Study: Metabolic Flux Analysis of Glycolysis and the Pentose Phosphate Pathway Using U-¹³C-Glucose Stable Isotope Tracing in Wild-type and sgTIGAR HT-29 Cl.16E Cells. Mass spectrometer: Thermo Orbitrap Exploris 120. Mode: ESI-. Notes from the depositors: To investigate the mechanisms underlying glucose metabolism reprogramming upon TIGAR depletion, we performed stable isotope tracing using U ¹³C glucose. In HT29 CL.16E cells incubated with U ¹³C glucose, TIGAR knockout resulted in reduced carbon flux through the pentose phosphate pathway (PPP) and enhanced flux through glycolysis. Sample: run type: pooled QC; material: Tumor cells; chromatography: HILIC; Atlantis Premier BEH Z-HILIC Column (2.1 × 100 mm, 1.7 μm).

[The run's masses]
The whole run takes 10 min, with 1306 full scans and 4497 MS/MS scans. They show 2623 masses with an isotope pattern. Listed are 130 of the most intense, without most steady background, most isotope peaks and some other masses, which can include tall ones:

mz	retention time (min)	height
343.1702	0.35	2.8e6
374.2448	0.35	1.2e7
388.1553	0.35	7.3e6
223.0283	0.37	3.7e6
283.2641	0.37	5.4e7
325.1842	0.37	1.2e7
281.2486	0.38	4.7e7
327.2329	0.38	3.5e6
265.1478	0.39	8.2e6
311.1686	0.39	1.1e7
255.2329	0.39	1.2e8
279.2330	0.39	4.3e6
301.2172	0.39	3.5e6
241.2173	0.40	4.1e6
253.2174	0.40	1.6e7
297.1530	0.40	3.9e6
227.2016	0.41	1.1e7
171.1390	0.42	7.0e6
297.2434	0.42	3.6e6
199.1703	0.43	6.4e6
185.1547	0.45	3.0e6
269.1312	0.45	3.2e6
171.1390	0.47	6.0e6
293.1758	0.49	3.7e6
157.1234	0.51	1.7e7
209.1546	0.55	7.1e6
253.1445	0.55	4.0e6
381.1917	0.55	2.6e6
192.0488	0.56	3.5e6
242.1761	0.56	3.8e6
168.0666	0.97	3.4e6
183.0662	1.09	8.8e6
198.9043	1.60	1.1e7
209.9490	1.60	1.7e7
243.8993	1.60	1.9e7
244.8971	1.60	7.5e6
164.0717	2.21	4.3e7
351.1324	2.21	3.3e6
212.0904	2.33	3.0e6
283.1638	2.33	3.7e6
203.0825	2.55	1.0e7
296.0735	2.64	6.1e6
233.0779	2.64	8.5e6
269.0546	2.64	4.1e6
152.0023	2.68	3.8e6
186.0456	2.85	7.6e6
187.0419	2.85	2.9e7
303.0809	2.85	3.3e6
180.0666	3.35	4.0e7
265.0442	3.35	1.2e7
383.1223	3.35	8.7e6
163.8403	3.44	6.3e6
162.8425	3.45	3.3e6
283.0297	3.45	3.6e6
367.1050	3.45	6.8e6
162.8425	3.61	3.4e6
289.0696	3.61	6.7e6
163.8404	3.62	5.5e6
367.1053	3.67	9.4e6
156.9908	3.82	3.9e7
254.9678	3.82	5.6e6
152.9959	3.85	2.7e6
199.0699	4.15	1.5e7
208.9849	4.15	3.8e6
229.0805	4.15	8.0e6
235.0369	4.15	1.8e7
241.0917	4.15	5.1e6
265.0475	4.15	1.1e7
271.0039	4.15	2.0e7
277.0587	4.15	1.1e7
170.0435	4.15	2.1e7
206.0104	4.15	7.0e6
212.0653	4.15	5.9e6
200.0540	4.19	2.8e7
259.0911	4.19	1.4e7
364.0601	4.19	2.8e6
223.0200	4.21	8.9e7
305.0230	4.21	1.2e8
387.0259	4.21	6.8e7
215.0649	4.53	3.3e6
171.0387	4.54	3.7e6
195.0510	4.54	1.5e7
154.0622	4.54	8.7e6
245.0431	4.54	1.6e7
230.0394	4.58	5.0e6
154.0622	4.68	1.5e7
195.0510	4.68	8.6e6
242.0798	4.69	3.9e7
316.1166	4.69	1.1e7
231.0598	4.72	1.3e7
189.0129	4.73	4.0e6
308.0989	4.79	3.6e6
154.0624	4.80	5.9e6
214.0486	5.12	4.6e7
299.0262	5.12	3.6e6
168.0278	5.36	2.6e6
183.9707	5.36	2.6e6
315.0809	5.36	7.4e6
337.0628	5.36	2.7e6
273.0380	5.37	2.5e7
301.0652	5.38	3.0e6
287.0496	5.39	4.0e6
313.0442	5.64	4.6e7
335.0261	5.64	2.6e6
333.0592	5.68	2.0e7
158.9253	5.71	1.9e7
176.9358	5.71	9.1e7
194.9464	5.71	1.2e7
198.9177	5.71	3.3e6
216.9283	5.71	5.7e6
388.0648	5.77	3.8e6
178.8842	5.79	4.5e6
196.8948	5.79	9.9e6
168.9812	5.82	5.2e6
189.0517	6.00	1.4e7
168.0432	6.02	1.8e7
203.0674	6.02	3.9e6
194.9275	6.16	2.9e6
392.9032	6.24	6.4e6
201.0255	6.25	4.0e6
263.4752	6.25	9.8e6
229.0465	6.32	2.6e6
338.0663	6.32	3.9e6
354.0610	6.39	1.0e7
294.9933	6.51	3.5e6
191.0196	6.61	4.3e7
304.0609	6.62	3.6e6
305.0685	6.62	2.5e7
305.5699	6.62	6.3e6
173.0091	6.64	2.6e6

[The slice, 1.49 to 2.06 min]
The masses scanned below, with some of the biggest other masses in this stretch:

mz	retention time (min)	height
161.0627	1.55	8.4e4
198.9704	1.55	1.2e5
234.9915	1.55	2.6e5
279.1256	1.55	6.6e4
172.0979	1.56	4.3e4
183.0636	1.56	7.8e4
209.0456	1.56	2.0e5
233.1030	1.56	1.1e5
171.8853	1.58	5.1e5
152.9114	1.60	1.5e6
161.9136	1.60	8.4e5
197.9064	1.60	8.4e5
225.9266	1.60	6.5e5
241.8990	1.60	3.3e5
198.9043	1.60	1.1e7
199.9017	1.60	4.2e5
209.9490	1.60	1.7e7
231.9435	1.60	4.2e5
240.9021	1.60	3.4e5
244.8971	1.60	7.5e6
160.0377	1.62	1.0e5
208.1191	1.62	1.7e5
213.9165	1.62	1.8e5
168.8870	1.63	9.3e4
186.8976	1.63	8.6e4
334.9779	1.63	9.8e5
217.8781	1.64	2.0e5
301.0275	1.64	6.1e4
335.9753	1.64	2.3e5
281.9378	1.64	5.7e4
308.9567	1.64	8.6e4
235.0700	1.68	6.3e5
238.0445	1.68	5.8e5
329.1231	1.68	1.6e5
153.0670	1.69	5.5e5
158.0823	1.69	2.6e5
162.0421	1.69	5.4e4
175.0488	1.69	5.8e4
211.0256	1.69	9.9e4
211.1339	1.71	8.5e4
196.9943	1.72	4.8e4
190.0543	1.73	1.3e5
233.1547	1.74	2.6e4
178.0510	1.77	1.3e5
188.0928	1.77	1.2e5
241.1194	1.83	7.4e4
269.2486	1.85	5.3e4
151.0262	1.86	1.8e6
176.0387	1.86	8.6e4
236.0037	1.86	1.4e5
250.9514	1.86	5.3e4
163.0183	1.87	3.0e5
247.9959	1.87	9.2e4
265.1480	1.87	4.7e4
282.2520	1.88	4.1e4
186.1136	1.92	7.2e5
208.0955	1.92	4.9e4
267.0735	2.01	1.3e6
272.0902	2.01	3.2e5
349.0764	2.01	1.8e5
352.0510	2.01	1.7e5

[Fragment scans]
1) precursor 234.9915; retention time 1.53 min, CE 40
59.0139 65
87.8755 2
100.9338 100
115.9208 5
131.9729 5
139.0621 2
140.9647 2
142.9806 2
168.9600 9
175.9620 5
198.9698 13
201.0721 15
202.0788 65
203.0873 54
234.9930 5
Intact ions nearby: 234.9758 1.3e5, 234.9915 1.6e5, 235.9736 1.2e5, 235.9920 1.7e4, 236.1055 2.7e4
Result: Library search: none. No confident formula. Losses from the precursor: 2 H2O to 198.9698. Low-mass fragments fit 59.0139 C2H3O2-.

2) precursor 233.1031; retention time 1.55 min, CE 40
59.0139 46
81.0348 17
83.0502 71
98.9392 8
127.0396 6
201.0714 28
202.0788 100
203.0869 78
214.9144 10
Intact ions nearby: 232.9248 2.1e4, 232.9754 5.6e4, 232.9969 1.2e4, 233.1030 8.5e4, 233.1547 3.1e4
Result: Composition C10H17O6-; not identified further. Some main peaks are unassigned, so the spectrum may be mixed. The spectrum may be mixed.

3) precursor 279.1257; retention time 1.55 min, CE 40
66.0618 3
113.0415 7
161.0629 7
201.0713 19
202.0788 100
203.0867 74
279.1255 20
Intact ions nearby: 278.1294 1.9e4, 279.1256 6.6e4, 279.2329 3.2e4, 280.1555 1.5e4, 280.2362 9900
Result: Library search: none. Tentative formulas, best first: C16H15N4O- 0.26.

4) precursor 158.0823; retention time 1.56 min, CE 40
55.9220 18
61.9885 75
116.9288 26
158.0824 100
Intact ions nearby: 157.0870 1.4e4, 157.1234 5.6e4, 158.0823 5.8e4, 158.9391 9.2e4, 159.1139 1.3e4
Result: Composition C7H12NO3-; not identified further. Estimated probability 0.97.

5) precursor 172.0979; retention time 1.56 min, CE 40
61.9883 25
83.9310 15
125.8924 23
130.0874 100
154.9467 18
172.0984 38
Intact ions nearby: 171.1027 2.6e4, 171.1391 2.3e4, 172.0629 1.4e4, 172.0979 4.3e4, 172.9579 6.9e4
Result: Composition C8H14NO3-; not identified further. Estimated probability 1.00. Likely class: Carboxylic acids and derivatives.
Annotated peaks:
  130.0874 = C6H12NO2-
  172.0984 = C8H14NO3- precursor

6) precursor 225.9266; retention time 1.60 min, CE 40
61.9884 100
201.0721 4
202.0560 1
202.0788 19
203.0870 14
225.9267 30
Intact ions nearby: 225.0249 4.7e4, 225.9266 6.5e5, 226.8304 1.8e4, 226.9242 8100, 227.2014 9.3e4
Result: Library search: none. Tentative formulas, best first: C3H2BrFN3O3- 1.00.

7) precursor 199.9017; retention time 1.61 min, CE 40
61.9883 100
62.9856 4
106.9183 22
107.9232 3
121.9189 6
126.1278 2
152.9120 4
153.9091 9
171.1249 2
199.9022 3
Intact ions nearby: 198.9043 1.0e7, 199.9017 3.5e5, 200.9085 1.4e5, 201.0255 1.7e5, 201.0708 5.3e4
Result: Likely inorganic or metal-containing ion. Estimated probability 0.80.

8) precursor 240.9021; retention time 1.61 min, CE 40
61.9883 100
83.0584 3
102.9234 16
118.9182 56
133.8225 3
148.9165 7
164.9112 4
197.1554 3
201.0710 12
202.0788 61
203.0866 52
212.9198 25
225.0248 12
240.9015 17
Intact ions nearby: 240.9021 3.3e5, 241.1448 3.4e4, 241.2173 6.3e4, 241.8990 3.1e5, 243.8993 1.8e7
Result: Likely inorganic or metal-containing ion. Estimated probability 0.80.

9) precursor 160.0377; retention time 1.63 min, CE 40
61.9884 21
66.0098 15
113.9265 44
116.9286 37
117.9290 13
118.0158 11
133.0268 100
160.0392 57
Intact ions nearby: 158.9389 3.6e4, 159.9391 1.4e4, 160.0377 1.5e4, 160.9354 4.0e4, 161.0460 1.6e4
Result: Ion formula probably C5H2N7-. The call may need more than this one scan. Estimated probability 0.84. The spectrum may be mixed.

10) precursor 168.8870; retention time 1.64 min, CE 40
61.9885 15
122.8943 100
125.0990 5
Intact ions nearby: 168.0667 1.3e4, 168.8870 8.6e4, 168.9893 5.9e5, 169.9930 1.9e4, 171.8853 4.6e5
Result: Likely inorganic or metal-containing ion. Estimated probability 0.80. The spectrum may be mixed.

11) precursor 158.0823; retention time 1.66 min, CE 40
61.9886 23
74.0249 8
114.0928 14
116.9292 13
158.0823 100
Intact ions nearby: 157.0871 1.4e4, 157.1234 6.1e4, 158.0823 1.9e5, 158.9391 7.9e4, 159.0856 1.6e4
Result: Composition C7H12NO3-; not identified further. Estimated probability 1.00.
Annotated peaks:
  74.0249 = C2H4NO2-
  114.0928 = C6H12NO-
  158.0823 = C7H12NO3- precursor

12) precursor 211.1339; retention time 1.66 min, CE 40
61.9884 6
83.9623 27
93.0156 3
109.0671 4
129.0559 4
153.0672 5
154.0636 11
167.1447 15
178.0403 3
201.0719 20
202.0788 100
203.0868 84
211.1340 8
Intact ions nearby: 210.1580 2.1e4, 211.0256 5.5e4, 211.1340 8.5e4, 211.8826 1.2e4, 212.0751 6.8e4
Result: C12H19O3-; most likely C12H20O3 as [M-H]-. No structure assigned. Some main peaks are unassigned, so the spectrum may be mixed. The spectrum may be mixed.

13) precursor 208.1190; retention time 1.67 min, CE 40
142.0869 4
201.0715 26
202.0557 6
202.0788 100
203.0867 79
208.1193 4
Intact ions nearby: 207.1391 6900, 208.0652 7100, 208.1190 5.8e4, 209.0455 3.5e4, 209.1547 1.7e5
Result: Ion formula probably C8H18NO5-. Some main peaks are unassigned, so the spectrum may be mixed.

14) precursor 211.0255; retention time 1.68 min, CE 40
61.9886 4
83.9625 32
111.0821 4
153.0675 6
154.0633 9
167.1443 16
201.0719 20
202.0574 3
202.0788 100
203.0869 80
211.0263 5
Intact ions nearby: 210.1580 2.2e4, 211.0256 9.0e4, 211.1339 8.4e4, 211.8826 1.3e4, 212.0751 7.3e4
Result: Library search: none. No confident formula. The spectrum may be mixed.

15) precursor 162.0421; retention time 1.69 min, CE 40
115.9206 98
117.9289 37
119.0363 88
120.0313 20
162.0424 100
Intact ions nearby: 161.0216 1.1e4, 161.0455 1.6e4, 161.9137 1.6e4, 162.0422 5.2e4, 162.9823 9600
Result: C6H4N5O-; most likely C6H5N5O as [M-H]-. No structure assigned.

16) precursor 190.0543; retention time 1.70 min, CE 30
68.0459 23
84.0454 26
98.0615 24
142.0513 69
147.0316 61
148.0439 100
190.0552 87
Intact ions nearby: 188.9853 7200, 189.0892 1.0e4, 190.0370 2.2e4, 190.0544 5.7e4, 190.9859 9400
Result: [M-H]- of C7H13NO3S: N-acetyl-dl-methionine, CSCCC(NC(C)=O)C(=O)O. Estimated probability 0.92. Likely class: Carboxylic acids and derivatives.
Annotated peaks:
  84.0454 = C4H6NO-
  98.0615 = C5H8NO-
  142.0513 = C6H8NO3-
  148.0439 = C5H10NO2S-
  190.0552 = C7H12NO3S- precursor
Chance of each structure for C7H13NO3S [M-H]-:
  0.92 N-acetyl-dl-methionine, CSCCC(NC(C)=O)C(=O)O
  0.08 not listed

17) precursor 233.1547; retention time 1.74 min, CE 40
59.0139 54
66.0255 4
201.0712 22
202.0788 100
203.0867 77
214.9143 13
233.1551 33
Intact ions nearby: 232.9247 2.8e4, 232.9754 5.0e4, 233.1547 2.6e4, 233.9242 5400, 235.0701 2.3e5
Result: C15H21O2-; most likely C15H22O2 as [M-H]-. No structure assigned. Some main peaks are unassigned, so the spectrum may be mixed. The spectrum may be mixed.

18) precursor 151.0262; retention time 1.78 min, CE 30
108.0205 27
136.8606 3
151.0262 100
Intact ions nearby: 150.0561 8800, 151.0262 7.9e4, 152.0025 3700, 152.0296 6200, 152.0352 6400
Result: C5H3N4O2-; most likely C5H4N4O2 as [M-H]-. No structure assigned. A better scan would help confirm this. Estimated probability 0.92.
Annotated peaks:
  108.0205 = C4H2N3O-
  151.0262 = C5H3N4O2- precursor
Chance of each structure for C5H4N4O2 [M-H]-:
  0.43 Oxypurinol, O=c1nc2[nH][nH]cc-2c(=O)[nH]1
  0.57 not listed

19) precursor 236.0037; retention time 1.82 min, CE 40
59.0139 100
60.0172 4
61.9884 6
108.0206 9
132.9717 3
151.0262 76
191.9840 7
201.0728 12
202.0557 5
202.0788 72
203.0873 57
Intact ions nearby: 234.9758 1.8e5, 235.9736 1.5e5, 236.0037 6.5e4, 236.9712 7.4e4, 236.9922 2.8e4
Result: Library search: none. No confident formula. The spectrum may be mixed.

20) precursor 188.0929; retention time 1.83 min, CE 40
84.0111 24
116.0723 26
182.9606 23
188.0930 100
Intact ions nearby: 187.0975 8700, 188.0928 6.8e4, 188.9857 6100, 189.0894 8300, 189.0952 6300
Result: C8H14NO4-; most likely C8H15NO4 as [M-H]-. No structure assigned.

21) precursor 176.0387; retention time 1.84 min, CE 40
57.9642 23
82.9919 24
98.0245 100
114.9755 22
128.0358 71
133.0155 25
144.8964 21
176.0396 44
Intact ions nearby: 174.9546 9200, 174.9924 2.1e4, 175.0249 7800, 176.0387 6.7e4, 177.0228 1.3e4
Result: Tentatively N-formyl-l-methionine, CSCCC(NC=O)C(=O)O (C6H11NO3S, [M-H]-). Estimated probability 0.61.
Annotated peaks:
  98.0245 = C4H4NO2-
  128.0358 = C5H6NO3-
  176.0396 = C6H10NO3S- precursor
Chance of each structure for C6H11NO3S [M-H]-:
  0.61 N-formyl-l-methionine, CSCCC(NC=O)C(=O)O
  0.39 not listed

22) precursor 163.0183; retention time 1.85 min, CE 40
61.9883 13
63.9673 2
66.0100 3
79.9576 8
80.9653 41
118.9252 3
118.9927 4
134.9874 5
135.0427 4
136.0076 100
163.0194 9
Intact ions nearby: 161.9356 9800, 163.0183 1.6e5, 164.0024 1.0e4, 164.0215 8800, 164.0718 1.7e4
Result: Composition C4H7N2O3S-; not identified further. Estimated probability 1.00.
Annotated peaks:
  80.9653 = HO3S-
  134.9874 = C2H3N2O3S-
  136.0076 = C3H6NO3S-
  163.0194 = C4H7N2O3S- precursor

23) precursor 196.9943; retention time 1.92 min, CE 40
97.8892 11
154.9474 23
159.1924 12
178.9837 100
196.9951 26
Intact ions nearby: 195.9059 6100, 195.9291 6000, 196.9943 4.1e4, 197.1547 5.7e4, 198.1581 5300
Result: Likely inorganic or metal-containing ion. Estimated probability 0.65. The spectrum may be mixed.

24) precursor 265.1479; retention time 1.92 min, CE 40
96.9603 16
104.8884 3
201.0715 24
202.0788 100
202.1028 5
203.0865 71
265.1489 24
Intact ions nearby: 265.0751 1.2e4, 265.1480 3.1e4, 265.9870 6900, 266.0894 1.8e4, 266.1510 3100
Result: Composition C12H25O4S-; not identified further. Some main peaks are unassigned, so the spectrum may be mixed.

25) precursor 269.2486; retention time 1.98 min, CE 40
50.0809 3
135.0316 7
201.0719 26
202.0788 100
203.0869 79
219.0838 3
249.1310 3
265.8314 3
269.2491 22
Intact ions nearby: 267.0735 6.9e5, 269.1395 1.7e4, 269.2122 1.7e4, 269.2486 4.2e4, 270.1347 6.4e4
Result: Ion formula probably C17H33O2-. Some main peaks are unassigned, so the spectrum may be mixed. The spectrum may be mixed.

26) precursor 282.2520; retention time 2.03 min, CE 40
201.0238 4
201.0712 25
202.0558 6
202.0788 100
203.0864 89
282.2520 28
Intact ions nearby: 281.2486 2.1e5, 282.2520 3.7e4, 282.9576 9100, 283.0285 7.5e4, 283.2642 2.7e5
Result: Composition C18H33O2-; not identified further. The selected precursor is its M+1 isotope peak.

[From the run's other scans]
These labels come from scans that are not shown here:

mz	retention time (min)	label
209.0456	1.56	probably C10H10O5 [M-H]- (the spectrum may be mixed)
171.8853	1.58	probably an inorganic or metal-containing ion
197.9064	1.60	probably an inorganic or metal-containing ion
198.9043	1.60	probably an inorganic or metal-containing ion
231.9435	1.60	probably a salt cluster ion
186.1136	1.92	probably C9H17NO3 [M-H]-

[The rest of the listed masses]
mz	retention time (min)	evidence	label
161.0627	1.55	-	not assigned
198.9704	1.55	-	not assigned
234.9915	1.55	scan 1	not assigned
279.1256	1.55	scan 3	not assigned
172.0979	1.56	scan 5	C8H14NO3-
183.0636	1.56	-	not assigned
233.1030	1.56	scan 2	probably C10H17O6- (the spectrum may be mixed)
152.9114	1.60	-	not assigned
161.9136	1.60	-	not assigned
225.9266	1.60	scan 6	not assigned
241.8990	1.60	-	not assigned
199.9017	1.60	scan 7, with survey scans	probably an isotope peak of 197.9064
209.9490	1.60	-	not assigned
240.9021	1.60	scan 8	probably an inorganic or metal-containing ion
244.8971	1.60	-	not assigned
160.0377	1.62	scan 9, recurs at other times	tentatively C5H2N7- (the spectrum may be mixed) (perhaps background, or a peak's tail)
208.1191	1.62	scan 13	tentatively C8H18NO5- (the spectrum may be mixed)
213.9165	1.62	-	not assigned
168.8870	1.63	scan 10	probably an inorganic or metal-containing ion
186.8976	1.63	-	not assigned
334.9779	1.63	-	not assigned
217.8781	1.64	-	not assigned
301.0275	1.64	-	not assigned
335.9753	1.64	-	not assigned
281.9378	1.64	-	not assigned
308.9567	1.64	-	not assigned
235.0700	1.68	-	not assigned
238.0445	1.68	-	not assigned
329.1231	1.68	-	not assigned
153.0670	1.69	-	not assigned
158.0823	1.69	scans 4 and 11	C7H12NO3-
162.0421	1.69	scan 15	probably C6H5N5O [M-H]-
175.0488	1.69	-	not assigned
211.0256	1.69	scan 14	not assigned
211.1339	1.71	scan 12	probably C12H20O3 [M-H]- (the spectrum may be mixed)
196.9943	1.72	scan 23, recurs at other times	probably an inorganic or metal-containing ion (perhaps background, or a peak's tail)
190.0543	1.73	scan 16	N-acetyl-dl-methionine, C7H13NO3S [M-H]-
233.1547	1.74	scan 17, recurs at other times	probably C15H22O2 [M-H]- (the spectrum may be mixed) (perhaps background, or a peak's tail)
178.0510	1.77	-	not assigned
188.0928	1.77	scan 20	probably C8H15NO4 [M-H]-
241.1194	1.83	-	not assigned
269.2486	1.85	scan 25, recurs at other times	tentatively C17H33O2- (the spectrum may be mixed) (perhaps background, or a peak's tail)
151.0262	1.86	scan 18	probably C5H4N4O2 [M-H]-
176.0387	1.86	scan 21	tentatively N-formyl-l-methionine, C6H11NO3S [M-H]-
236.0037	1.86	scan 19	not assigned
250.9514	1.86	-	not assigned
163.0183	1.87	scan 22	C4H7N2O3S-
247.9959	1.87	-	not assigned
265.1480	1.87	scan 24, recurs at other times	probably C12H25O4S- (the spectrum may be mixed) (perhaps background, or a peak's tail)
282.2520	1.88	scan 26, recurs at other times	perhaps an isotope peak of C18H33O2- (perhaps background, or a peak's tail)
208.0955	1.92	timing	probably [M+Na-2H]- of the molecule that gives 186.1136 (C9H17NO3)
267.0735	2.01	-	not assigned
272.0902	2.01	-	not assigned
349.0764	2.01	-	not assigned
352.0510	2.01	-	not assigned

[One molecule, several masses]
- At 1.92 min, 2 masses probably come from one molecule, C9H17NO3: 186.1136 [M-H]- and 208.0955 [M+Na-2H]-.